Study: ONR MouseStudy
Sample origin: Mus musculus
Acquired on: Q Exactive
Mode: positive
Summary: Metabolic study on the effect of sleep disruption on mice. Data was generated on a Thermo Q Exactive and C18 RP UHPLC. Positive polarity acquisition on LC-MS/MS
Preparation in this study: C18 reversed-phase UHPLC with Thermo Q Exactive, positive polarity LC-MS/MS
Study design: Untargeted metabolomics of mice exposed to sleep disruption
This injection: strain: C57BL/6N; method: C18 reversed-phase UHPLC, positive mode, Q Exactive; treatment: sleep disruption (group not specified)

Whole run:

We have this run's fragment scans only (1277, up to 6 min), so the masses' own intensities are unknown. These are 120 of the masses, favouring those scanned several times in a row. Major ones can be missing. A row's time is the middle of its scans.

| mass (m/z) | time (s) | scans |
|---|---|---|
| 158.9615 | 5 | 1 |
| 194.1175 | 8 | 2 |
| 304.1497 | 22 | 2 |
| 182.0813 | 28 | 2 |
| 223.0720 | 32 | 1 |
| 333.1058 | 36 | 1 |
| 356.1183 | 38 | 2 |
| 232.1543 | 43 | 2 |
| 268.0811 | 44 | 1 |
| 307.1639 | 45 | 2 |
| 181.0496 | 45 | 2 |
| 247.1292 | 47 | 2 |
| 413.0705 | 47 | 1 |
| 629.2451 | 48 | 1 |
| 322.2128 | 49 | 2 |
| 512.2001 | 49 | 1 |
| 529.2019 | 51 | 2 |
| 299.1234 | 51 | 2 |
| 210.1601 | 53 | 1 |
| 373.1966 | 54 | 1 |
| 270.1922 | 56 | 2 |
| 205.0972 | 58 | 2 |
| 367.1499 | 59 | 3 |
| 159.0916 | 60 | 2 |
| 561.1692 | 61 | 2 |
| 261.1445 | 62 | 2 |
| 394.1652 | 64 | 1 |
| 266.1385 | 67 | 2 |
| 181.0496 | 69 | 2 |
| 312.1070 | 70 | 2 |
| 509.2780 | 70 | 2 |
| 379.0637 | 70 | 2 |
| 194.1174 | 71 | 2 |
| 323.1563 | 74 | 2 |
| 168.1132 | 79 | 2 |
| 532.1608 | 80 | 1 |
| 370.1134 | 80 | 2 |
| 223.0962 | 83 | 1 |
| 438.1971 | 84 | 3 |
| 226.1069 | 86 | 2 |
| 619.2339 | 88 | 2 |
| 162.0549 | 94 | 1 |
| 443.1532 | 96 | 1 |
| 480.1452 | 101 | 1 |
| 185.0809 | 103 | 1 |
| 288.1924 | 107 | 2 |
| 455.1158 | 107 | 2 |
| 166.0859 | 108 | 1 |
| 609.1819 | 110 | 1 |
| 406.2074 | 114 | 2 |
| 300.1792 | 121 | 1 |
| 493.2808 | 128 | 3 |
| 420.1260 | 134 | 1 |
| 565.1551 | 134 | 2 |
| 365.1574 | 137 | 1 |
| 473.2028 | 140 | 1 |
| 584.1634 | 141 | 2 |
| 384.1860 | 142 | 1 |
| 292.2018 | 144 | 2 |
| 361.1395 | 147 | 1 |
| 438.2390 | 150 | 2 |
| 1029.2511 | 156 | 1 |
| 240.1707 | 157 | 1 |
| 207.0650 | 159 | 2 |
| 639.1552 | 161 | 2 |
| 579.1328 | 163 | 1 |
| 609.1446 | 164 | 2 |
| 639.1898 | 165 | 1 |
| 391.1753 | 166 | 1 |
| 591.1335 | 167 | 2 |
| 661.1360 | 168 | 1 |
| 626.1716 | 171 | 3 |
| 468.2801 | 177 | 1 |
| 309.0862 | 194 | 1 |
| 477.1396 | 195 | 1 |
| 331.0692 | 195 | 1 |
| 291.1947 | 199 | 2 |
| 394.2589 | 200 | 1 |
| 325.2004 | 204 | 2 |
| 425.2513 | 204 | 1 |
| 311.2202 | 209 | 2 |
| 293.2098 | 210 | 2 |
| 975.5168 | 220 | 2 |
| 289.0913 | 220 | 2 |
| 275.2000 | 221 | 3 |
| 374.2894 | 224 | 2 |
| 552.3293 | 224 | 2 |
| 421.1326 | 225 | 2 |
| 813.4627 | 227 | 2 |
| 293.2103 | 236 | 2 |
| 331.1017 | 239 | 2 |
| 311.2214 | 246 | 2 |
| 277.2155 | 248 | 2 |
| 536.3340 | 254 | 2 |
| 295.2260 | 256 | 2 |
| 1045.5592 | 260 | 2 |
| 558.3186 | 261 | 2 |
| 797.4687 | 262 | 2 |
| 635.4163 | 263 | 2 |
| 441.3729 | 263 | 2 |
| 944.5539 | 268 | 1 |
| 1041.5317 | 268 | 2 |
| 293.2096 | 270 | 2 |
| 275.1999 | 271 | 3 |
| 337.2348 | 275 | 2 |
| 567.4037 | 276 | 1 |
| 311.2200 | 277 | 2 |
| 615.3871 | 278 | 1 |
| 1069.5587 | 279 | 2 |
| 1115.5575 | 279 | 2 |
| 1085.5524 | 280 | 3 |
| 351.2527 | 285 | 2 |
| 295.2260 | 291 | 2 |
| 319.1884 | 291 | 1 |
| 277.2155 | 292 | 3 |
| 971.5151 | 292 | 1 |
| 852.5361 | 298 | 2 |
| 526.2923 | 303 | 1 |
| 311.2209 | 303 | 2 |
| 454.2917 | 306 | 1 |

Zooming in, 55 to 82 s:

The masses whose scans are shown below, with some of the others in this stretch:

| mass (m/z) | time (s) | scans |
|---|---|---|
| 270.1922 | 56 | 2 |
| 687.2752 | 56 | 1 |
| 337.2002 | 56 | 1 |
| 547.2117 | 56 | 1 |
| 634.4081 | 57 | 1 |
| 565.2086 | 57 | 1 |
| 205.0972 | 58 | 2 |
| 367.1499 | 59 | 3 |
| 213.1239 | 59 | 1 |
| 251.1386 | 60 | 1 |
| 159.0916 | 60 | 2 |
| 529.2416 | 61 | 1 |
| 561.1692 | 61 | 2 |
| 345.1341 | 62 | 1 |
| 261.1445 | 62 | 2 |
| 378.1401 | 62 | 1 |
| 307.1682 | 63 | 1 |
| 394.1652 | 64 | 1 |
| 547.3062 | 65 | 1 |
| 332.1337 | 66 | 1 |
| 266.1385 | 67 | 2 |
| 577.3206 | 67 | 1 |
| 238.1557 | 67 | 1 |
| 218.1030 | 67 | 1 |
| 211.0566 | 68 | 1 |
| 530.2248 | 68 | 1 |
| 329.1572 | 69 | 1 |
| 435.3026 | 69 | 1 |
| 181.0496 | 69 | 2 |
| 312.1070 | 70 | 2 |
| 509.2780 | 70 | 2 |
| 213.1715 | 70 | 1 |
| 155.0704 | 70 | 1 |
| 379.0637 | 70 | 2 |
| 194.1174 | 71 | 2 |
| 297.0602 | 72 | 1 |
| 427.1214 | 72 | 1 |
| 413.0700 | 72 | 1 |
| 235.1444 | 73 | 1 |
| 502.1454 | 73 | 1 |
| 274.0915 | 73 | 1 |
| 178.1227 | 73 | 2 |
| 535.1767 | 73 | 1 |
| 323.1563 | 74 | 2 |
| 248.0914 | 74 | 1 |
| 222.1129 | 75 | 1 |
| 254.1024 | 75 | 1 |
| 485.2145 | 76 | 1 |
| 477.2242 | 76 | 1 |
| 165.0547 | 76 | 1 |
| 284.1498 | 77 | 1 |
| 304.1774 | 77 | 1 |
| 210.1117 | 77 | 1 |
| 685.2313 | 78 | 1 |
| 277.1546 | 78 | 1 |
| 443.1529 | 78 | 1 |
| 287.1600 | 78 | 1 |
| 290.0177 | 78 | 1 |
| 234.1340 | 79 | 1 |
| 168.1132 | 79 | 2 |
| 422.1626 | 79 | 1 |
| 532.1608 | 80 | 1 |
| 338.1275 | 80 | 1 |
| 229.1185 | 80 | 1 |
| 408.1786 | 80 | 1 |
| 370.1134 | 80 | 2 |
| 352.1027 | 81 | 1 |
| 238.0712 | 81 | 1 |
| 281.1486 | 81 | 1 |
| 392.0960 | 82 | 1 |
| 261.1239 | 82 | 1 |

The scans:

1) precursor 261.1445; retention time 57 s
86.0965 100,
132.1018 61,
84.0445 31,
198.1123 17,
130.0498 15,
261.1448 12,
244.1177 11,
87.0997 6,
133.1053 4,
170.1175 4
[M+H]+ of gamma-Glutamylleucine (C11H20N2O5); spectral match. CC(C)CC(N=C(O)CCC(N)C(=O)O)C(=O)O Stereochemistry is not determined. Class: Organic acids and derivatives > Carboxylic acids and derivatives.
Peaks: 261.1448 precursor | 244.1177 C11H18NO5+ | 198.1123 C10H16NO3+ | 170.1175 C9H16NO2+ | 132.1018 C6H14NO2+ | 130.0498 C5H8NO3+ | 86.0965 C5H12N+ | 84.0445 C4H6NO+

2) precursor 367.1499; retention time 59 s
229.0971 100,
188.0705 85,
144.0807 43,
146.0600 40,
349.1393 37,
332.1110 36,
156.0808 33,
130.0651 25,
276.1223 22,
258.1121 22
Level 3: C17H22N2O7 | [M+H]+ | 1-beta-D-Glucopyranosyl-L-tryptophan or isomer | NC(Cc1cn(C2OC(CO)C(O)C(O)C2O)c2ccccc12)C(=O)O. (Nucleosides, nucleotides, and analogues > Nucleoside and nucleotide analogues).
Peaks: 332.1110 C17H18NO6+ | 276.1223 C15H18NO4+ | 258.1121 C15H16NO3+ | 229.0971 C13H13N2O2+ | 188.0705 C11H10NO2+ | 156.0808 C11H10N+ | 146.0600 C9H8NO+ | 144.0807 C10H10N+ | 130.0651 C9H8N+

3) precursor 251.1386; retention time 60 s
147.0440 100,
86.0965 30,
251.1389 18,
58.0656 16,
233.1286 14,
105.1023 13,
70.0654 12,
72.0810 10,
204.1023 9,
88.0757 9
C13H19N2O3+; most likely C13H18N2O3 as [M+H]+. No structure assigned. Likely class: Cinnamic acids and derivatives.
Candidates for C13H18N2O3 [M+H]+, with the chance of each: 0.33 1-Coumaroyl-2-hydroxyputrescine, NCCC(O)CNC(=O)C=Cc1ccc(O)cc1 | 0.67 none of these
Peaks: 251.1389 precursor | 233.1286 C13H17N2O2+ | 204.1023 C12H14NO2+ | 147.0440 C9H7O2+ | 105.1023 C4H13N2O+ | 88.0757 C4H10NO+ | 86.0965 C5H12N+ | 72.0810 C4H10N+ | 70.0654 C4H8N+ | 58.0656 C3H8N+

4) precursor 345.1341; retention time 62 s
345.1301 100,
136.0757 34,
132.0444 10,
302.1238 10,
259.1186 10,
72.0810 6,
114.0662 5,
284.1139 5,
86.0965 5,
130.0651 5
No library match. Tentative formulas, best first: C20H17N4O2+ 0.15. Low-mass fragments fit 130.0651 C9H8N+, 86.0965 C5H12N+, 72.0810 C4H10N+.

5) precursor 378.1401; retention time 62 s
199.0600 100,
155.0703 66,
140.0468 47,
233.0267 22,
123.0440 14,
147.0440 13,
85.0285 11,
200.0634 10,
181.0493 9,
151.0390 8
Glucosyringic acid, COc1cc(C(=O)O)cc(OC)c1OC1OC(CO)C(O)C(O)C1O or a close isomer (C15H20O10, [M+NH4]+). Likely class: Tannins.
Candidates for C15H20O10 [M+NH4]+, with the chance of each: 0.40 Glucosyringic acid, COc1cc(C(=O)O)cc(OC)c1OC1OC(CO)C(O)C(O)C1O | 0.12 Benzoic acid + 1O, 2MeO, O-Hex, COc1cc(C(=O)OC2OC(CO)C(O)C(O)C2O)cc(OC)c1O | 0.48 none of these
Peaks: 199.0600 C9H11O5+ | 181.0493 C9H9O4+ | 155.0703 C8H11O3+ | 151.0390 C8H7O3+ | 147.0440 C9H7O2+ | 140.0468 C7H8O3+• | 123.0440 C7H7O2+ | 85.0285 C4H5O2+

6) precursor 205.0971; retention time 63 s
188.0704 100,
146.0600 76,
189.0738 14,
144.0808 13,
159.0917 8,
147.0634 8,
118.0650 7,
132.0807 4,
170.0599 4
Putatively Tryptophan (C11H12N2O2, [M+H]+): NC(Cc1c[nH]c2ccccc12)C(=O)O The isomer O=C(O)CNCc1c[nH]c2ccccc12 fits about as well. (Indoles and derivatives).
Peaks: 188.0704 C11H10NO2+ | 170.0599 C11H8NO+ | 159.0917 C10H11N2+ | 146.0600 C9H8NO+ | 144.0808 C10H10N+ | 132.0807 C9H10N+ | 118.0650 C8H8N+

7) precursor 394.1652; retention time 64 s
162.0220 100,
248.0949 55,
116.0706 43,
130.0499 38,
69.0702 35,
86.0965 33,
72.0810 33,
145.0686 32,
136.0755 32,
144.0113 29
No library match. No confident formula. Low-mass fragments fit 130.0499 C5H8NO3+, 116.0706 C5H10NO2+, 86.0965 C5H12N+, 72.0810 C4H10N+, 69.0702 C5H9+. Often a marker: 86.0965 (leucine or isoleucine immonium); isomers are possible.

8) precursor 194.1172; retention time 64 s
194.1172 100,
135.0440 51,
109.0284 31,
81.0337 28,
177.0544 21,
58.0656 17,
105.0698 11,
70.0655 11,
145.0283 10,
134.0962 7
Composition C11H16NO2+; not identified further.
Peaks: 194.1172 precursor | 135.0440 C8H7O2+ | 134.0962 C9H12N+ | 109.0284 C6H5O2+ | 105.0698 C8H9+ | 81.0337 C5H5O+ | 70.0655 C4H8N+ | 58.0656 C3H8N+

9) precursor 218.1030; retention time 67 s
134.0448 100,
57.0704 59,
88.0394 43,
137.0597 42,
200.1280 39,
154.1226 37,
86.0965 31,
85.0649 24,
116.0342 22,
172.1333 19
C9H16NO5+; most likely C9H15NO5 as [M+H]+. No structure assigned. Likely class: Carboxylic acids and derivatives.
Candidates for C9H15NO5 [M+H]+, with the chance of each: 0.16 2-(pentanoylamino)butanedioic acid, CCCCC(=O)NC(CC(=O)O)C(=O)O (in silico) | 0.09 2-(3-methylbutanoylamino)butanedioic acid, CC(C)CC(=O)NC(CC(=O)O)C(=O)O | 0.75 none of these
Peaks: 137.0597 C8H9O2+ | 134.0448 C4H8NO4+ | 116.0342 C4H6NO3+ | 88.0394 C3H6NO2+ | 86.0965 C5H12N+ | 85.0649 C5H9O+ | 57.0704 C4H9+

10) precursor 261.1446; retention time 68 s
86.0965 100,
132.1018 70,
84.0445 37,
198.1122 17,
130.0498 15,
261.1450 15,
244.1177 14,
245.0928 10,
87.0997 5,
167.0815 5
C11H20N2O5, seen as [M+H]+. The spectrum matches gamma-Glutamylleucine, CC(C)CC(N=C(O)CCC(N)C(=O)O)C(=O)O (MSI level 2). Regioisomers cannot be ruled out by MS2. Class: Carboxylic acids and derivatives.
Peaks: 261.1450 precursor | 244.1177 C11H18NO5+ | 198.1122 C10H16NO3+ | 132.1018 C6H14NO2+ | 130.0498 C5H8NO3+ | 86.0965 C5H12N+ | 84.0445 C4H6NO+

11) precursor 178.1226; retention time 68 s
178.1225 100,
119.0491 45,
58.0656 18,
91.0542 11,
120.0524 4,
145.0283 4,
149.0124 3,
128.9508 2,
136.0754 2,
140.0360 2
Composition C11H16NO+; not identified further.
Candidates for C11H16NO [M]+, with the chance of each: 0.34 (3-formylphenyl)methyl-trimethylazanium, C[N+](C)(C)Cc1cccc(C=O)c1 | 0.27 (2-formylphenyl)methyl-trimethylazanium, C[N+](C)(C)Cc1ccccc1C=O | 0.16 trimethyl(phenacyl)azanium, C[N+](C)(C)CC(=O)c1ccccc1 | 0.04 (4-formylphenyl)methyl-trimethylazanium, C[N+](C)(C)Cc1ccc(C=O)cc1 | 0.19 none of these
Peaks: 178.1225 precursor | 136.0754 C8H10NO+ | 119.0491 C8H7O+ | 91.0542 C7H7+ | 58.0656 C3H8N+

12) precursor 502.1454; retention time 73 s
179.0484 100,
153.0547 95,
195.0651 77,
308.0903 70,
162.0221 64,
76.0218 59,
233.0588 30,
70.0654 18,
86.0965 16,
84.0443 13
C20H28N3O10S+; most likely C20H27N3O10S as [M+H]+. No structure assigned. Likely class: Carboxylic acids and derivatives.
Peaks: 195.0651 C10H11O4+ | 162.0221 C5H8NO3S+ | 153.0547 C8H9O3+ | 86.0965 C5H12N+ | 84.0443 C4H6NO+ | 76.0218 C2H6NS+ | 70.0654 C4H8N+

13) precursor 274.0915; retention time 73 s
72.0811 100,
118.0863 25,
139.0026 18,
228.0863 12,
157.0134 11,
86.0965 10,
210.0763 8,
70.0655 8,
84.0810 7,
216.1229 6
C11H16NO7+; most likely C11H15NO7 as [M+H]+. No structure assigned. Likely class: Carboxylic acids and derivatives.
Candidates for C11H15NO7 [M+H]+, with the chance of each: 0.21 CC(C)C(NC(=O)CC(=CC(=O)O)C(=O)O)C(=O)O (in silico) | 0.79 none of these
Peaks: 228.0863 C10H14NO5+ | 210.0763 C10H12NO4+ | 157.0134 C6H5O5+ | 118.0863 C5H12NO2+ | 86.0965 C5H12N+ | 84.0810 C5H10N+ | 72.0811 C4H10N+ | 70.0655 C4H8N+

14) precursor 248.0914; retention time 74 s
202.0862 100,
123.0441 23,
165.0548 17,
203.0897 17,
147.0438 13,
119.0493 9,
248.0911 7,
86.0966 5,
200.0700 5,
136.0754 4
Composition C13H14NO4+; not identified further.
Peaks: 248.0911 precursor | 202.0862 C12H12NO2+ | 200.0700 C12H10NO2+ | 165.0548 C9H9O3+ | 147.0438 C9H7O2+ | 136.0754 C8H10NO+ | 123.0441 C7H7O2+ | 119.0493 C8H7O+

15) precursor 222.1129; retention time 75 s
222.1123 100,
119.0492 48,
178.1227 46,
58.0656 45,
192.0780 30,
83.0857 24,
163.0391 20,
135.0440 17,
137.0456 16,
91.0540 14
Composition C12H16NO3+; not identified further.
Peaks: 222.1123 precursor | 192.0780 C11H12O3+• | 178.1227 C11H16NO+ | 163.0391 C9H7O3+ | 135.0440 C8H7O2+ | 119.0492 C8H7O+ | 91.0540 C7H7+ | 83.0857 C6H11+ | 58.0656 C3H8N+

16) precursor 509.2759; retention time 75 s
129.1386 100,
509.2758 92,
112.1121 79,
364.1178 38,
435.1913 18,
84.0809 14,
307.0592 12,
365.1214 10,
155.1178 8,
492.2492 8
C28H37N4O5+; most likely C28H36N4O5 as [M+H]+. No structure assigned.
Peaks: 509.2758 precursor | 492.2492 C28H34N3O5+ | 435.1913 C25H27N2O5+ | 364.1178 C21H18NO5+ | 307.0592 C18H11O5+ | 155.1178 C8H15N2O+ | 129.1386 C7H17N2+ | 112.1121 C7H14N+ | 84.0809 C5H10N+

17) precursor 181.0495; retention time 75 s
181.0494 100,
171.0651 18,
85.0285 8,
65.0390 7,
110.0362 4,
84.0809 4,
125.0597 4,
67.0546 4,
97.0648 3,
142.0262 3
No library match. No confident formula. Low-mass fragments fit 85.0285 C4H5O2+, 67.0546 C5H7+, 65.0390 C5H5+.

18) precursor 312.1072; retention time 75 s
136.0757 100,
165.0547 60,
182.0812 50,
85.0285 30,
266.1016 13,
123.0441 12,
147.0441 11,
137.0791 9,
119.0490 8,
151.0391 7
Level 3: related to the [M+H]+ ion of Glutamyltyrosine, NC(CCC(O)=NC(Cc1ccc(O)cc1)C(=O)O)C(=O)O, with +O -HN (+0.9840 Da). Formula C14H17NO7, [M+H]+. Suggests NH replaced by O (such as amide to acid). Treat the relationship as a lead only.
Peaks: 182.0812 C9H12NO3+ | 165.0547 C9H9O3+ | 147.0441 C9H7O2+ | 136.0757 C8H10NO+ | 123.0441 C7H7O2+ | 119.0490 C8H7O+ | 85.0285 C4H5O2+

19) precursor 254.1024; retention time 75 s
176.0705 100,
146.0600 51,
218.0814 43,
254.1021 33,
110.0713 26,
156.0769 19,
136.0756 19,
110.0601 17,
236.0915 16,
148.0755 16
Composition C12H16NO5+; not identified further.
Peaks: 254.1021 precursor | 236.0915 C12H14NO4+ | 218.0814 C12H12NO3+ | 176.0705 C10H10NO2+ | 148.0755 C9H10NO+ | 146.0600 C9H8NO+ | 136.0756 C8H10NO+ | 110.0601 C6H8NO+

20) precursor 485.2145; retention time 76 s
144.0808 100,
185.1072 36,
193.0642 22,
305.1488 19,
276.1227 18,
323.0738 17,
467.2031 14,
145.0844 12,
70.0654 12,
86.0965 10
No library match. Tentative formulas, best first: C22H33N2O10+ 0.25. Precursor loses H2O to 467.2031. Low-mass fragments fit 144.0808 C10H10N+, 86.0965 C5H12N+, 70.0654 C4H8N+.

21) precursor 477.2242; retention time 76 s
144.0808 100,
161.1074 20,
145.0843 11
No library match. Tentative formulas, best first: C25H34KN4O3+ 0.53. Top candidate: [M+K]+ of C25H34N4O3. If C25H34KN4O3+: fragment formulas: 161.1074 C10H13N2+, 144.0808 C10H10N+.

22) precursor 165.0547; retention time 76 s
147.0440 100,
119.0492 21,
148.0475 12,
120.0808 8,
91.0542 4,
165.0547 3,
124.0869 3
Composition C9H9O3+; not identified further. Likely class: Cinnamic acids and derivatives.
Peaks: 165.0547 precursor | 147.0440 C9H7O2+ | 119.0492 C8H7O+ | 91.0542 C7H7+

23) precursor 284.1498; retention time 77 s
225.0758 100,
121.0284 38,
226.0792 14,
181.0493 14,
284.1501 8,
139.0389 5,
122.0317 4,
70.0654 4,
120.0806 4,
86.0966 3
C14H22NO5+; most likely C14H22NO5 as [M]+. No structure assigned.
Candidates for C14H22NO5 [M]+, with the chance of each: 0.15 COc1cc(C(=O)OCC[N+](C)(C)C)cc(OC)c1O (in silico) | 0.85 none of these
Peaks: 284.1501 precursor | 225.0758 C11H13O5+ | 181.0493 C9H9O4+ | 139.0389 C7H7O3+ | 121.0284 C7H5O2+ | 70.0654 C4H8N+

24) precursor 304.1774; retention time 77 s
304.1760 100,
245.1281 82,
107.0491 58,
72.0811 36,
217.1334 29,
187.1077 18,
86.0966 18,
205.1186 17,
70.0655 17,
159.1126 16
Best ion formula, uncertain: C14H26NO6+. A better scan would help confirm this.

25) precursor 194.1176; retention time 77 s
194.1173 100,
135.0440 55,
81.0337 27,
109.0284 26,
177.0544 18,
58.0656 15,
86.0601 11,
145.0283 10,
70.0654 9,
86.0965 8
Composition C11H16NO2+; not identified further.
Peaks: 194.1173 precursor | 135.0440 C8H7O2+ | 109.0284 C6H5O2+ | 86.0965 C5H12N+ | 86.0601 C4H8NO+ | 81.0337 C5H5O+ | 70.0654 C4H8N+ | 58.0656 C3H8N+

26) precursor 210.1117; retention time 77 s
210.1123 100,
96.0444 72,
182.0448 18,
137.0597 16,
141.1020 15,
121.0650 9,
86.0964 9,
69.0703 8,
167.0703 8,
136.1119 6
Best ion formula, uncertain: C11H16NO3+. May be an in-source fragment.
Peaks: 210.1123 precursor | 167.0703 C9H11O3+ | 137.0597 C8H9O2+ | 136.1119 C9H14N+ | 121.0650 C8H9O+ | 96.0444 C5H6NO+ | 86.0964 C5H12N+ | 69.0703 C5H9+

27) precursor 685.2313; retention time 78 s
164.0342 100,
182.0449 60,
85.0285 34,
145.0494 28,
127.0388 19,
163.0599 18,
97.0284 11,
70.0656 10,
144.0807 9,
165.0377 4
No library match. No confident formula. Low-mass fragments fit 144.0807 C10H10N+, 85.0285 C4H5O2+, 70.0656 C4H8N+.

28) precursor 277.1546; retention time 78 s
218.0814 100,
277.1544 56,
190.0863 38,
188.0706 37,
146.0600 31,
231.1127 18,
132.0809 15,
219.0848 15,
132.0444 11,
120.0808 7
Best ion formula, uncertain: C15H21N2O3+.
Peaks: 277.1544 precursor | 231.1127 C13H15N2O2+ | 218.0814 C12H12NO3+ | 190.0863 C11H12NO2+ | 188.0706 C11H10NO2+ | 146.0600 C9H8NO+ | 132.0809 C9H10N+ | 132.0444 C8H6NO+ | 120.0808 C8H10N+

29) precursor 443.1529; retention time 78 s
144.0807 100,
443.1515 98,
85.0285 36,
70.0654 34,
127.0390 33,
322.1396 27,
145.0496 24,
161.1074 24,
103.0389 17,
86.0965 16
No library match. Tentative formulas, best first: C16H23N6O9+ 0.26. Low-mass fragments fit 161.1074 C10H13N2+, 144.0807 C10H10N+, 103.0389 C4H7O3+, 86.0965 C5H12N+, 85.0285 C4H5O2+, 70.0654 C4H8N+. Often a marker: 70.0654 (proline immonium); isomers are possible.

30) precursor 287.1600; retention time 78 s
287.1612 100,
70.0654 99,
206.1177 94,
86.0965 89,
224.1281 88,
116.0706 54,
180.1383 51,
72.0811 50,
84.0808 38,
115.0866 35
C13H23N2O5+; most likely C13H22N2O5 as [M+H]+. No structure assigned. Likely class: Carboxylic acids and derivatives.
Peaks: 287.1612 precursor | 224.1281 C12H18NO3+ | 206.1177 C12H16NO2+ | 180.1383 C11H18NO+ | 116.0706 C5H10NO2+ | 115.0866 C5H11N2O+ | 86.0965 C5H12N+ | 84.0808 C5H10N+ | 72.0811 C4H10N+ | 70.0654 C4H8N+

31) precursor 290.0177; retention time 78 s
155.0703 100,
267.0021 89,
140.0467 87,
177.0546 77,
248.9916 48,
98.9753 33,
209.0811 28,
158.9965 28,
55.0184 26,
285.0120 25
Reads as calcium adduct ion (CaC8H12NO8+).

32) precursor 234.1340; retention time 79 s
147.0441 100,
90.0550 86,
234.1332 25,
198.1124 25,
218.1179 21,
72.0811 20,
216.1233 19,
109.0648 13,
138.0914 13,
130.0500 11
C10H20NO5+; most likely C10H19NO5 as [M+H]+. No structure assigned.
Candidates for C10H19NO5 [M+H]+, with the chance of each: 0.48 CC(O)C(C)(C)C(O)C(=O)NCCC(=O)O | 0.52 none of these
Peaks: 234.1332 precursor | 216.1233 C10H18NO4+ | 198.1124 C10H16NO3+ | 138.0914 C8H12NO+ | 130.0500 C5H8NO3+ | 109.0648 C7H9O+ | 90.0550 C3H8NO2+ | 72.0811 C4H10N+

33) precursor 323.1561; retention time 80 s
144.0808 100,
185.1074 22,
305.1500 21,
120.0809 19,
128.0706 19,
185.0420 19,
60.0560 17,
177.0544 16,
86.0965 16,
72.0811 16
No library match. No confident formula. Low-mass fragments fit 144.0808 C10H10N+, 120.0809 C8H10N+, 86.0965 C5H12N+, 72.0811 C4H10N+. Often a marker: 120.0809 (phenylalanine immonium), 86.0965 (leucine or isoleucine immonium); isomers are possible.

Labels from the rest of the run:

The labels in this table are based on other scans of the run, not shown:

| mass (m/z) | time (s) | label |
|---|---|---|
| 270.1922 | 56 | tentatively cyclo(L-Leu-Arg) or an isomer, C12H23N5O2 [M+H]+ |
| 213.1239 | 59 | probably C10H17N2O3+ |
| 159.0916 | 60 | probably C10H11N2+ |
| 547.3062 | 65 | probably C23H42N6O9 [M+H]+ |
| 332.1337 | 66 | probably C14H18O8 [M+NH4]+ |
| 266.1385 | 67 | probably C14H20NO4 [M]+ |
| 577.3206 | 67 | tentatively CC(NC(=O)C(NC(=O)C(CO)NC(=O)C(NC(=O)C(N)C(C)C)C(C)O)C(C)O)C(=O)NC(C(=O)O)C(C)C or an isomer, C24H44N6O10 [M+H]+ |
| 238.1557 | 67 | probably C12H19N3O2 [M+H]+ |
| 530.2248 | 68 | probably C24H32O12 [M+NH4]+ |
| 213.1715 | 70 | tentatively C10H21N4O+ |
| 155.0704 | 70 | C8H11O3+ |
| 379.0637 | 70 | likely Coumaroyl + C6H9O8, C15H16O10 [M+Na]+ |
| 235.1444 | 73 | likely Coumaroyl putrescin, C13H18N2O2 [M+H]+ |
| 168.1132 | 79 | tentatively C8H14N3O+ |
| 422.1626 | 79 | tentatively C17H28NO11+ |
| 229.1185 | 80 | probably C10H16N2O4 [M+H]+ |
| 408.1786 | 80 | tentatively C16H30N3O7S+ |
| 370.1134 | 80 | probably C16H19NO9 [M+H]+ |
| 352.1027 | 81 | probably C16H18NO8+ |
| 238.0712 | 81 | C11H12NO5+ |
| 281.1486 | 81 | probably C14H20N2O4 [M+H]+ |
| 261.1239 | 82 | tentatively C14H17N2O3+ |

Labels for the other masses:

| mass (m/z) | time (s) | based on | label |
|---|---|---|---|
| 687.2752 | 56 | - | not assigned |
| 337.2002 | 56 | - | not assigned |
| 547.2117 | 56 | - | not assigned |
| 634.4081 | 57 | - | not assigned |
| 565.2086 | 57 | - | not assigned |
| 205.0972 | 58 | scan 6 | putatively Tryptophan or an isomer, C11H12N2O2 [M+H]+ |
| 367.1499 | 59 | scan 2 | tentatively 1-beta-D-Glucopyranosyl-L-tryptophan or an isomer, C17H22N2O7 [M+H]+ |
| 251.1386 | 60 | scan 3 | probably C13H18N2O3 [M+H]+ |
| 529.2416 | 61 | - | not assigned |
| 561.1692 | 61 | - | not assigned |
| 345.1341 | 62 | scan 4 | not assigned |
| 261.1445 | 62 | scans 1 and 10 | putatively gamma-Glutamylleucine or an isomer, C11H20N2O5 [M+H]+ |
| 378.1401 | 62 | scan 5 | Glucosyringic acid or an isomer, C15H20O10 [M+NH4]+ |
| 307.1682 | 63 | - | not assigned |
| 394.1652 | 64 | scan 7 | not assigned |
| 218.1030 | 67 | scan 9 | probably C9H15NO5 [M+H]+ |
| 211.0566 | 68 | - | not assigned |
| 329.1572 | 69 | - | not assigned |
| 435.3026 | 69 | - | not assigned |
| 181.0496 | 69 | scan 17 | not assigned |
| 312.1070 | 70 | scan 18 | probably C14H17NO7 [M+H]+ |
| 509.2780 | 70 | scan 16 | probably C28H36N4O5 [M+H]+ |
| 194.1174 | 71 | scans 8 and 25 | C11H16NO2+ |
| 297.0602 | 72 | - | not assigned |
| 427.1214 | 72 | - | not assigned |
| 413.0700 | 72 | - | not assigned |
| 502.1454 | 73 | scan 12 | probably C20H27N3O10S [M+H]+ |
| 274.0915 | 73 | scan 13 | probably C11H15NO7 [M+H]+ |
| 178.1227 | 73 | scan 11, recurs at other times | C11H16NO+ (perhaps background, or a peak's tail) |
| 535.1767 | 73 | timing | probably [M+Na]+ of the molecule that gives 530.2248 (C24H32O12) |
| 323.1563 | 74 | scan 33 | not assigned |
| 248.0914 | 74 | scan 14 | C13H14NO4+ |
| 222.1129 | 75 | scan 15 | C12H16NO3+ |
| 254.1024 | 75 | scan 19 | C12H16NO5+ |
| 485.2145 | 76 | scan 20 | not assigned |
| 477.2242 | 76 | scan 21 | not assigned |
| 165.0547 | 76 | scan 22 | C9H9O3+ |
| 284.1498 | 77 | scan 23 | probably C14H22NO5 [M]+ |
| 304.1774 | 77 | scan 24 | tentatively C14H26NO6+ |
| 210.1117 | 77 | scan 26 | tentatively C11H16NO3+ |
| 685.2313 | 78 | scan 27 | not assigned |
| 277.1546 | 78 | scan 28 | tentatively C15H21N2O3+ |
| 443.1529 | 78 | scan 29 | not assigned |
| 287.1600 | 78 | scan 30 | probably C13H22N2O5 [M+H]+ |
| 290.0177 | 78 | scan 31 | probably a calcium adduct ion |
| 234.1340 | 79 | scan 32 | probably C10H19NO5 [M+H]+ |
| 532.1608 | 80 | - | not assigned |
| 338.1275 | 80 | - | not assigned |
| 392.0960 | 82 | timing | probably [M+Na]+ of the molecule that gives 370.1134 (C16H19NO9) |

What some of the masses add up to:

- At 68 s, 2 masses probably come from one molecule, C24H32O12: 530.2248 [M+NH4]+ and 535.1767 [M+Na]+.
- At 80 s, 2 masses probably come from one molecule, C16H19NO9: 370.1134 [M+H]+ and 392.0960 [M+Na]+.